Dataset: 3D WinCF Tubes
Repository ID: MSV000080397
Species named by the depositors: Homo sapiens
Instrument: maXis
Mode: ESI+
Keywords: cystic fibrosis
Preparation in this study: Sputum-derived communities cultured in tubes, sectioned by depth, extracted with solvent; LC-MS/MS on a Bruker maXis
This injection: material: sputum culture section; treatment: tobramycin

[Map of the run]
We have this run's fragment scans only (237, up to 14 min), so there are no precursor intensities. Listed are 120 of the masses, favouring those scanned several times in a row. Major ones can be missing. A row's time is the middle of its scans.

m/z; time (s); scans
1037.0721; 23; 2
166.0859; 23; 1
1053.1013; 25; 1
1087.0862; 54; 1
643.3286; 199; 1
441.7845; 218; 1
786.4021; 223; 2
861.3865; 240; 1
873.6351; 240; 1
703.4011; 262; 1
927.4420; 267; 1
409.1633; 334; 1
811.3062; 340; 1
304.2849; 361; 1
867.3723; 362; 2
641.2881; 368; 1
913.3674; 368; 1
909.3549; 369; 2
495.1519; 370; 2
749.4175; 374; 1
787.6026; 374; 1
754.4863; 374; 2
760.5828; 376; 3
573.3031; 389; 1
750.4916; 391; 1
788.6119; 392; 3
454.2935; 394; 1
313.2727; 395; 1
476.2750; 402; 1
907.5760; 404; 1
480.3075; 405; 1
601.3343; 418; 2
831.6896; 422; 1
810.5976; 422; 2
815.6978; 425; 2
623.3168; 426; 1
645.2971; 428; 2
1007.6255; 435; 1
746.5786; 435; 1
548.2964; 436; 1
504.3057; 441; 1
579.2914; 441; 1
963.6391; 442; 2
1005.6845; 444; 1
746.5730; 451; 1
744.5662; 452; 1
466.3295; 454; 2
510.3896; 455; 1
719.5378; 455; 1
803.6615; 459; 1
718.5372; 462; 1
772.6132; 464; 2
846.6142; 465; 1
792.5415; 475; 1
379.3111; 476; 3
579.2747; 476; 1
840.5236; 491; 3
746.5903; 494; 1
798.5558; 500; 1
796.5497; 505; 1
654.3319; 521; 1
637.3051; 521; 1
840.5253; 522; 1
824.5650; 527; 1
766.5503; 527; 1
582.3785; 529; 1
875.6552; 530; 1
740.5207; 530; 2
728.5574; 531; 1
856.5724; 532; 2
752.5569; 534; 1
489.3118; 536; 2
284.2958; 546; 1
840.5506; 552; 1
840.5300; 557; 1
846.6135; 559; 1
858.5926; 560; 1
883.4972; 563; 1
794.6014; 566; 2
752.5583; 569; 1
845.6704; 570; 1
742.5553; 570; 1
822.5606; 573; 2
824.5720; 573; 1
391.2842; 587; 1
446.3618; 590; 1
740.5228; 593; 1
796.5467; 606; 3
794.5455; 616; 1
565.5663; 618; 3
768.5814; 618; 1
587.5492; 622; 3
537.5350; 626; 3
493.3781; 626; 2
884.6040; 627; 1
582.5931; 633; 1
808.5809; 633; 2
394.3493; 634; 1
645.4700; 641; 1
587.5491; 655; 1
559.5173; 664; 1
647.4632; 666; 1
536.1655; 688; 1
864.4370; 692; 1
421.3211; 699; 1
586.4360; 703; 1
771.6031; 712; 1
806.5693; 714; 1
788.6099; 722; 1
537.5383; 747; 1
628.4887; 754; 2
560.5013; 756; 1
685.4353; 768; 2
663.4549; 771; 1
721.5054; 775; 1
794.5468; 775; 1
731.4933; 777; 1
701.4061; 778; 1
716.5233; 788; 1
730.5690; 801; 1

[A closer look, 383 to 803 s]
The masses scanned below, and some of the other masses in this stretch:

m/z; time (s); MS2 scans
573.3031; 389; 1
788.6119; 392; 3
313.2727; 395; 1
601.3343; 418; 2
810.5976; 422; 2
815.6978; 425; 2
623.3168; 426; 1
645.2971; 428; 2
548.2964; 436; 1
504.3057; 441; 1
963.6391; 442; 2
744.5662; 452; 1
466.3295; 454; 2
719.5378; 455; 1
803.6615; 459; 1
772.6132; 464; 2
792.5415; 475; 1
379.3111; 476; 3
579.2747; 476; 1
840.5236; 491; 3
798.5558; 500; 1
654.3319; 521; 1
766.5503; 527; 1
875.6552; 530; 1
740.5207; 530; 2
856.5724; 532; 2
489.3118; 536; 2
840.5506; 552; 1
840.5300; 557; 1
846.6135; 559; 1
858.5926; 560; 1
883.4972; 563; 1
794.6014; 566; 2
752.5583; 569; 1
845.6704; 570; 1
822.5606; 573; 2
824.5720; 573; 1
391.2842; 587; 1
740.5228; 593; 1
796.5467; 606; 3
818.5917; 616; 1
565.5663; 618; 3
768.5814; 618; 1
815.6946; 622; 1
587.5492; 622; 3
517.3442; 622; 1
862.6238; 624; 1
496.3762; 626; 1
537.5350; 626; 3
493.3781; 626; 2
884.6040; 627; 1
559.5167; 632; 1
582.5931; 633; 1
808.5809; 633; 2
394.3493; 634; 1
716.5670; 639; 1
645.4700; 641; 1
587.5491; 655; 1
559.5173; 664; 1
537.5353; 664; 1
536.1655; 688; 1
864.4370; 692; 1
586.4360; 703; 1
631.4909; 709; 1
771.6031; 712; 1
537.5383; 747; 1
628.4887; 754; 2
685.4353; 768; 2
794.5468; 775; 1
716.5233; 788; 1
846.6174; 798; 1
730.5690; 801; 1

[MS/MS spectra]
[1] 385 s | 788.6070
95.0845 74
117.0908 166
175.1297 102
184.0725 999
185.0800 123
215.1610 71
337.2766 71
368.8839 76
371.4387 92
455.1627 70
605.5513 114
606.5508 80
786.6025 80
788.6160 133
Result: Ion formula probably C44H85NO8P+. What was isolated is the M+2 isotope of that ion.

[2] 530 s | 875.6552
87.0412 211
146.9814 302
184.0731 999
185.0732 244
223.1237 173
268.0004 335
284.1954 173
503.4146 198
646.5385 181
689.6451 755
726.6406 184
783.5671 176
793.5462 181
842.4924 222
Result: Tentatively the lipid PS 42:1 (C48H92NO10P, [M+H]+). What was isolated is the M+1 isotope of that ion.

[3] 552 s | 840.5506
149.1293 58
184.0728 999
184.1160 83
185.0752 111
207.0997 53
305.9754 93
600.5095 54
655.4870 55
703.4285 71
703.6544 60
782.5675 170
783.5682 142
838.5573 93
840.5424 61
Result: Ion formula probably C47H80NNaO8P+.
Assigned peaks:
840.5424 C47H80NNaO8P+ (precursor)
305.9754 C10H6NNaO7P+

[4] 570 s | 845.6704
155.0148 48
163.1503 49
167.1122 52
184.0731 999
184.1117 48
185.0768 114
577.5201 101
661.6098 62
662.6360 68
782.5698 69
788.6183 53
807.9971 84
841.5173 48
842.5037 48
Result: C47H94N2O8P+; most likely C47H90NO8P as [M+NH4]+. No structure assigned.
Assigned peaks:
788.6183 C44H87NO8P+ loss of C3H7N
184.1117 C13H14N+

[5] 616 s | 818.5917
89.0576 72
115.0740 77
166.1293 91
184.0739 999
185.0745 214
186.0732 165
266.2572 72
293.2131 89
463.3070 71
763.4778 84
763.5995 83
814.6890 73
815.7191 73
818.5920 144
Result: C44H85NO10P+; most likely C44H84NO10P as [M+H]+. No structure assigned. Likely class: Glycerophospholipids.
Assigned peaks:
818.5920 C44H85NO10P+ (precursor)
115.0740 C6H11O2+

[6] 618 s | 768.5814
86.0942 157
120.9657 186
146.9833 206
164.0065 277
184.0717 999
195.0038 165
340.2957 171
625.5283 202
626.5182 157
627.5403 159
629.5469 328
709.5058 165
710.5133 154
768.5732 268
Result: Losses from the precursor: C3H9N to 709.5058.

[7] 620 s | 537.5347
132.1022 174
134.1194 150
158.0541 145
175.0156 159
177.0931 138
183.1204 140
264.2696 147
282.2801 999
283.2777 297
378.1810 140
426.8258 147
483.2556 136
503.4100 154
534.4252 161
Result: The ion is C34H69N2O2+. A better scan would help confirm this. Much of the strong signal is not assigned to this ion.

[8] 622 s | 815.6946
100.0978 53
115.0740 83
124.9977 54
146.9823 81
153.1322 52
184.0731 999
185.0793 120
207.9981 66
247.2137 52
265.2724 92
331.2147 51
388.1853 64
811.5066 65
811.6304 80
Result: Likely the lipid SM 42:1;O2 (C47H95N2O6P, [M+H]+).
Assigned peaks:
207.9981 C5H7NO6P+
146.9823 C4H4O4P+
124.9977 C4HN2O3+
115.0740 C6H11O2+

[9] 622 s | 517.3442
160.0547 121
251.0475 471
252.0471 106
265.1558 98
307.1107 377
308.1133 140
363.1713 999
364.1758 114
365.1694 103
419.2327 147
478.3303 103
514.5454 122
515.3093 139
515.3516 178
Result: The ion is C31H50O4P+. A better scan would help confirm this.

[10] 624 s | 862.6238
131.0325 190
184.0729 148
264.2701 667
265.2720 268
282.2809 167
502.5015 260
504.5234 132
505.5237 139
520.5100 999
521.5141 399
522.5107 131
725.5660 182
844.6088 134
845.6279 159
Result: C46H88NO13+; most likely C46H87NO13 as [M+H]+. No structure assigned. Likely class: Sphingolipids.
Assigned peaks:
844.6088 C46H86NO12+ loss of H2O
520.5100 C34H66NO2+
131.0325 C5H7O4+

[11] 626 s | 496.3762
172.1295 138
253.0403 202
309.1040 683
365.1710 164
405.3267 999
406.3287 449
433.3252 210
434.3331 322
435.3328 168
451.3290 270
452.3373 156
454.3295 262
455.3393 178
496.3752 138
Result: The ion is C30H51NNaO3+. This ion alone may not settle the call. Much of the strong signal is not assigned to this ion.

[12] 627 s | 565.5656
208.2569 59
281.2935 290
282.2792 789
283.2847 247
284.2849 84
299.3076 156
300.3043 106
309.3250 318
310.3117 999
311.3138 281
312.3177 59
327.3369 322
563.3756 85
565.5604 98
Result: [M+H]+ of C36H72N2O2; probably N-[2-(hexadecanoylamino)ethyl]octadecanamide, CCCCCCCCCCCCCCCCCC(=O)NCCNC(=O)CCCCCCCCCCCCCCC or a near isomer.
Assigned peaks:
565.5604 C36H73N2O2+ (precursor)
327.3369 C20H43N2O+
310.3117 C20H40NO+
309.3250 C20H41N2+
282.2792 C18H36NO+
281.2935 C18H37N2+

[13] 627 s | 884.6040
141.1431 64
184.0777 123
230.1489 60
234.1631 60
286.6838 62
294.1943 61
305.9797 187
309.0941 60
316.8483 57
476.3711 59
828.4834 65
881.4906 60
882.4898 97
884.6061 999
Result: Comes out with scan 10, and the two masses fit one molecule, C46H87NO13, as [M+H]+ there and [M+Na]+ here. Likely the lipid Hex2Cer 34:1;O2 (C46H87NO13, [M+Na]+). This ion alone may not settle the call.
Assigned peaks:
884.6061 C46H87NNaO13+ (precursor)
230.1489 C13H21NNaO+

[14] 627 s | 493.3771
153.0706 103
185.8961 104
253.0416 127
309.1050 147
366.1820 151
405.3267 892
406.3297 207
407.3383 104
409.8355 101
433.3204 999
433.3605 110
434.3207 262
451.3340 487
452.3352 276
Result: Formula candidates: C32H49N2O2+ 0.18.

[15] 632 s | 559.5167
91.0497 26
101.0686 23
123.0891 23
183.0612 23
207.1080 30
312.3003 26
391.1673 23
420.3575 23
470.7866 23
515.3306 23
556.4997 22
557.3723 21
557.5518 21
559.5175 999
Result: Ion formula probably C34H68N2NaO2+. This ion alone may not settle the call.

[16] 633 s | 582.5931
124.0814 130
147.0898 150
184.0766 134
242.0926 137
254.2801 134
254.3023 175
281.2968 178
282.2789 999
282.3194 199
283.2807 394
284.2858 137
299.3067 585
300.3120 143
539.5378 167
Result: The ion is C36H76N3O2+. This ion alone may not settle the call.

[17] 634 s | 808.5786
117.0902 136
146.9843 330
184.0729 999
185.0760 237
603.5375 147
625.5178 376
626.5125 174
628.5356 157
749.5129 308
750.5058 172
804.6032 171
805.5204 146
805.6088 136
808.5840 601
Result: Ion formula probably C44H84NNaO8P+.
Assigned peaks:
808.5840 C44H84NNaO8P+ (precursor)
750.5058 C40H74NNaO8P+ loss of C4H10
749.5129 C41H75NaO8P+ loss of C3H9N
603.5375 C39H71O4+
146.9843 C4H4O4P+
117.0902 C6H13O2+

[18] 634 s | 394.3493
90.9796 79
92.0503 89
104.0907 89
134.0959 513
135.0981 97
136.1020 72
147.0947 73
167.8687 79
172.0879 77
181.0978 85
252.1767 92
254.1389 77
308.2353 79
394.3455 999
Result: The ion is C28H44N+. A better scan would help confirm this.

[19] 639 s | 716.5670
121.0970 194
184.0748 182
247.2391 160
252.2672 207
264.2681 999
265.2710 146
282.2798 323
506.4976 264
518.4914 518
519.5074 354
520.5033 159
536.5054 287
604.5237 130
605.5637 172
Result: C40H78NO9+; most likely C40H77NO9 as [M+H]+. No structure assigned. Likely class: Sphingolipids.
Assigned peaks:
604.5237 C38H70NO4+
536.5054 C34H66NO3+
520.5033 C34H66NO2+
519.5074 C35H67O2+
518.4914 C34H64NO2+
282.2798 C18H36NO+
264.2681 C18H34N+
252.2672 C17H34N+
247.2391 C18H31+

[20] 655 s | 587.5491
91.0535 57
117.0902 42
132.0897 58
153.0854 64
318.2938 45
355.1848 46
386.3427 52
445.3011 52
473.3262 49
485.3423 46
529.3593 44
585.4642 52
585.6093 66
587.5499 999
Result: Ion formula probably C36H72N2NaO2+. This ion alone may not settle the call.

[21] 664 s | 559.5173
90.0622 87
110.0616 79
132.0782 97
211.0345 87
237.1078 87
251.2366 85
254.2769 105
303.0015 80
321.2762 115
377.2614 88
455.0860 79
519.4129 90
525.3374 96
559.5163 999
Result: The ion is C34H68N2NaO2+. This ion alone may not settle the call.

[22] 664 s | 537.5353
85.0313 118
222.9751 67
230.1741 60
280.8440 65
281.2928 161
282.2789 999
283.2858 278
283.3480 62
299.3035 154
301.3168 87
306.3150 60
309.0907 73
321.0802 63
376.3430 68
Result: Ion formula probably C34H69N2O2+.
Assigned peaks:
306.3150 C21H40N+
299.3035 C18H39N2O+
282.2789 C18H36NO+
281.2928 C18H37N2+
Ranked candidates for C34H68N2O2 [M+H]+:
N-[2-(hexadecanoylamino)ethyl]hexadecanamide, CCCCCCCCCCCCCCCC(=O)NCCNC(=O)CCCCCCCCCCCCCCC, p=20%
2-hexyl-N-[2-(2-hexyldecanoylamino)ethyl]decanamide, CCCCCCCCC(CCCCCC)C(=O)NCCNC(=O)C(CCCCCC)CCCCCCCC, p=4%
other, p=76%

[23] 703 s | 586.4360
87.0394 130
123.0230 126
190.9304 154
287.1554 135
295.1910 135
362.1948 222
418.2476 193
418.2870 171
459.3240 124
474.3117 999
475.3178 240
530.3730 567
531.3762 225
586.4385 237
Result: Ion formula probably C38H56N3O2+.
Assigned peaks:
586.4385 C38H56N3O2+ (precursor)
530.3730 C34H48N3O2+ loss of C4H8
474.3117 C30H40N3O2+
459.3240 C32H43O2+
418.2870 C27H36N3O+
418.2476 C26H32N3O2+
287.1554 C20H19N2+

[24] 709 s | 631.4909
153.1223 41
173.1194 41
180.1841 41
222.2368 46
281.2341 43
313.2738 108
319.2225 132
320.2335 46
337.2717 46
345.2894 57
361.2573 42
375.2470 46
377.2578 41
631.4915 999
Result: Ion formula probably C39H67O6+. A better scan would help confirm this.

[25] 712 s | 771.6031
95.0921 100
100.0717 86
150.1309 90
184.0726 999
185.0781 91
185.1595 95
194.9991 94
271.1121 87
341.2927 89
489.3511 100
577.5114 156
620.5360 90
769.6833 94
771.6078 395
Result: Ion formula probably C43H84N2O7P+.
Assigned peaks:
271.1121 C20H15O+

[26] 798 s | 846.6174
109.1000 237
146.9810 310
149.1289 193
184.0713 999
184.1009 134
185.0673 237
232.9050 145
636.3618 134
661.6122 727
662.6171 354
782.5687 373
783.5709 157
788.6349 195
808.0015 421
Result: Likely the lipid PS 40:1 (C46H88NO10P, [M+H]+).
Assigned peaks:
661.6122 C43H81O4+
109.1000 C8H13+

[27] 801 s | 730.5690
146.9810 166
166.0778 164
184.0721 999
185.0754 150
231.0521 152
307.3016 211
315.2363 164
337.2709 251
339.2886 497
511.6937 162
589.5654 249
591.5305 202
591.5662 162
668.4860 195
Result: Ion formula probably C41H81NO7P+.
Assigned peaks:
591.5662 C39H75O3+
591.5305 C38H71O4+
589.5654 C36H78O3P+
339.2886 C21H39O3+
337.2709 C21H37O3+

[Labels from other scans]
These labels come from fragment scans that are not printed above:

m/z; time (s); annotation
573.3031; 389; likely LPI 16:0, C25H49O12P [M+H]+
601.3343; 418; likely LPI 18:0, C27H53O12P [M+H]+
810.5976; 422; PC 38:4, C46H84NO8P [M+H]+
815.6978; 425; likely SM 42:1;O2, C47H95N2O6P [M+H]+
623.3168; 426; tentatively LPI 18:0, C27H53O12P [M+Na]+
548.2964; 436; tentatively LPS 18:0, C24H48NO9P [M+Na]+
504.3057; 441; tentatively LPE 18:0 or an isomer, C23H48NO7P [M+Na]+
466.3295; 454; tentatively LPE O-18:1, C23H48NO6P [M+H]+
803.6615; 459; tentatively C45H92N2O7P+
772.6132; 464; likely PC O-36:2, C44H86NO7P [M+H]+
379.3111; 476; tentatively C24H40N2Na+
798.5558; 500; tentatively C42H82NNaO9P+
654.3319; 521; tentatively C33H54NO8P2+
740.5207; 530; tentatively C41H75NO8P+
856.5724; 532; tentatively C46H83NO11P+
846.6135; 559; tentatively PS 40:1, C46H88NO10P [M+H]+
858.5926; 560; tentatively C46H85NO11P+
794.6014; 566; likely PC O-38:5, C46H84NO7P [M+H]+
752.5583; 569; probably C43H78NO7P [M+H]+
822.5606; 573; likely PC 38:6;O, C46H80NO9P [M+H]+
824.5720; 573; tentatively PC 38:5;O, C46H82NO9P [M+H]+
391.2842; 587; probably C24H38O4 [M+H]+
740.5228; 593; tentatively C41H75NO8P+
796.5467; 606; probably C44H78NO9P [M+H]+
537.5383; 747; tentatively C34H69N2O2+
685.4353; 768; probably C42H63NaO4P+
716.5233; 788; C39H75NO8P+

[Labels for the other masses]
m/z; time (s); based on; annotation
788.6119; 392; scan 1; perhaps an isotope peak of C44H85NO8P+
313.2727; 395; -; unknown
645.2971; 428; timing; probably [M+2Na-H]+ of the molecule that gives 623.3168 (tentatively LPI 18:0)
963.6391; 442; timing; probably [2M+H]+ of the molecule that gives 504.3057 (tentatively LPE 18:0 or an isomer)
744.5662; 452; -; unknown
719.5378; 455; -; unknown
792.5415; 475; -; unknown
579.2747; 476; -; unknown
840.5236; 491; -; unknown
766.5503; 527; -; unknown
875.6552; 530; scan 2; perhaps an isotope peak of C48H93NO10P+
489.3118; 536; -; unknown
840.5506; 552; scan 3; tentatively C47H80NNaO8P+
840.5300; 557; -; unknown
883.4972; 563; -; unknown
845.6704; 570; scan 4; probably C47H90NO8P [M+NH4]+
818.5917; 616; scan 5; probably C44H84NO10P [M+H]+
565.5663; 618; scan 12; likely N-[2-(hexadecanoylamino)ethyl]octadecanamide or an isomer, C36H72N2O2 [M+H]+, usually a lab contaminant
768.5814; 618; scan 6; unknown
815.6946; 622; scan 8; likely SM 42:1;O2, C47H95N2O6P [M+H]+
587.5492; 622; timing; probably [M+Na]+ of the molecule that gives 565.5663 (likely N-[2-(hexadecanoylamino)ethyl]octadecanamide or an isomer), usually a lab contaminant
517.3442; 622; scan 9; probably C31H50O4P+
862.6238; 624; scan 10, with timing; probably [M+H]+ of the molecule that gives 884.6040 (likely Hex2Cer 34:1;O2)
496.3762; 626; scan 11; probably C30H51NNaO3+ (the spectrum may be mixed)
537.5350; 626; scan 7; probably C34H69N2O2+ (the spectrum may be mixed)
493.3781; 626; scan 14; unknown
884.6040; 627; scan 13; likely Hex2Cer 34:1;O2, C46H87NO13 [M+Na]+
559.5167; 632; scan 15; tentatively C34H68N2NaO2+
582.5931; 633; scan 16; probably C36H76N3O2+
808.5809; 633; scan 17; tentatively C44H84NNaO8P+
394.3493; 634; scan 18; probably C28H44N+
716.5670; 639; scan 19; probably C40H77NO9 [M+H]+
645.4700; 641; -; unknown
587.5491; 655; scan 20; tentatively C36H72N2NaO2+
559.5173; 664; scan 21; probably C34H68N2NaO2+
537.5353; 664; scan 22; tentatively C34H69N2O2+
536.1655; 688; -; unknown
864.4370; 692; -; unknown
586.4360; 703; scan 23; tentatively C38H56N3O2+
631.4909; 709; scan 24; tentatively C39H67O6+
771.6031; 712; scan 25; tentatively C43H84N2O7P+
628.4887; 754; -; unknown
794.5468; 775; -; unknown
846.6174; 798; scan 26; likely PS 40:1, C46H88NO10P [M+H]+
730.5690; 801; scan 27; tentatively C41H81NO7P+

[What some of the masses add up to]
- At 426 s, 2 masses probably come from one molecule, tentatively LPI 18:0 (C27H53O12P): 623.3168 [M+Na]+ and 645.2971 [M+2Na-H]+.
- At 441 s, 2 masses probably come from one molecule, tentatively LPE 18:0 or an isomer (C23H48NO7P): 504.3057 [M+Na]+ and 963.6391 [2M+H]+.
- At 618 s, 2 masses probably come from one molecule, likely N-[2-(hexadecanoylamino)ethyl]octadecanamide or an isomer (C36H72N2O2), usually a lab contaminant: 565.5663 [M+H]+ and 587.5492 [M+Na]+.
- At 627 s, 2 masses probably come from one molecule, likely Hex2Cer 34:1;O2 (C46H87NO13): 884.6040 [M+Na]+ and 862.6238 [M+H]+.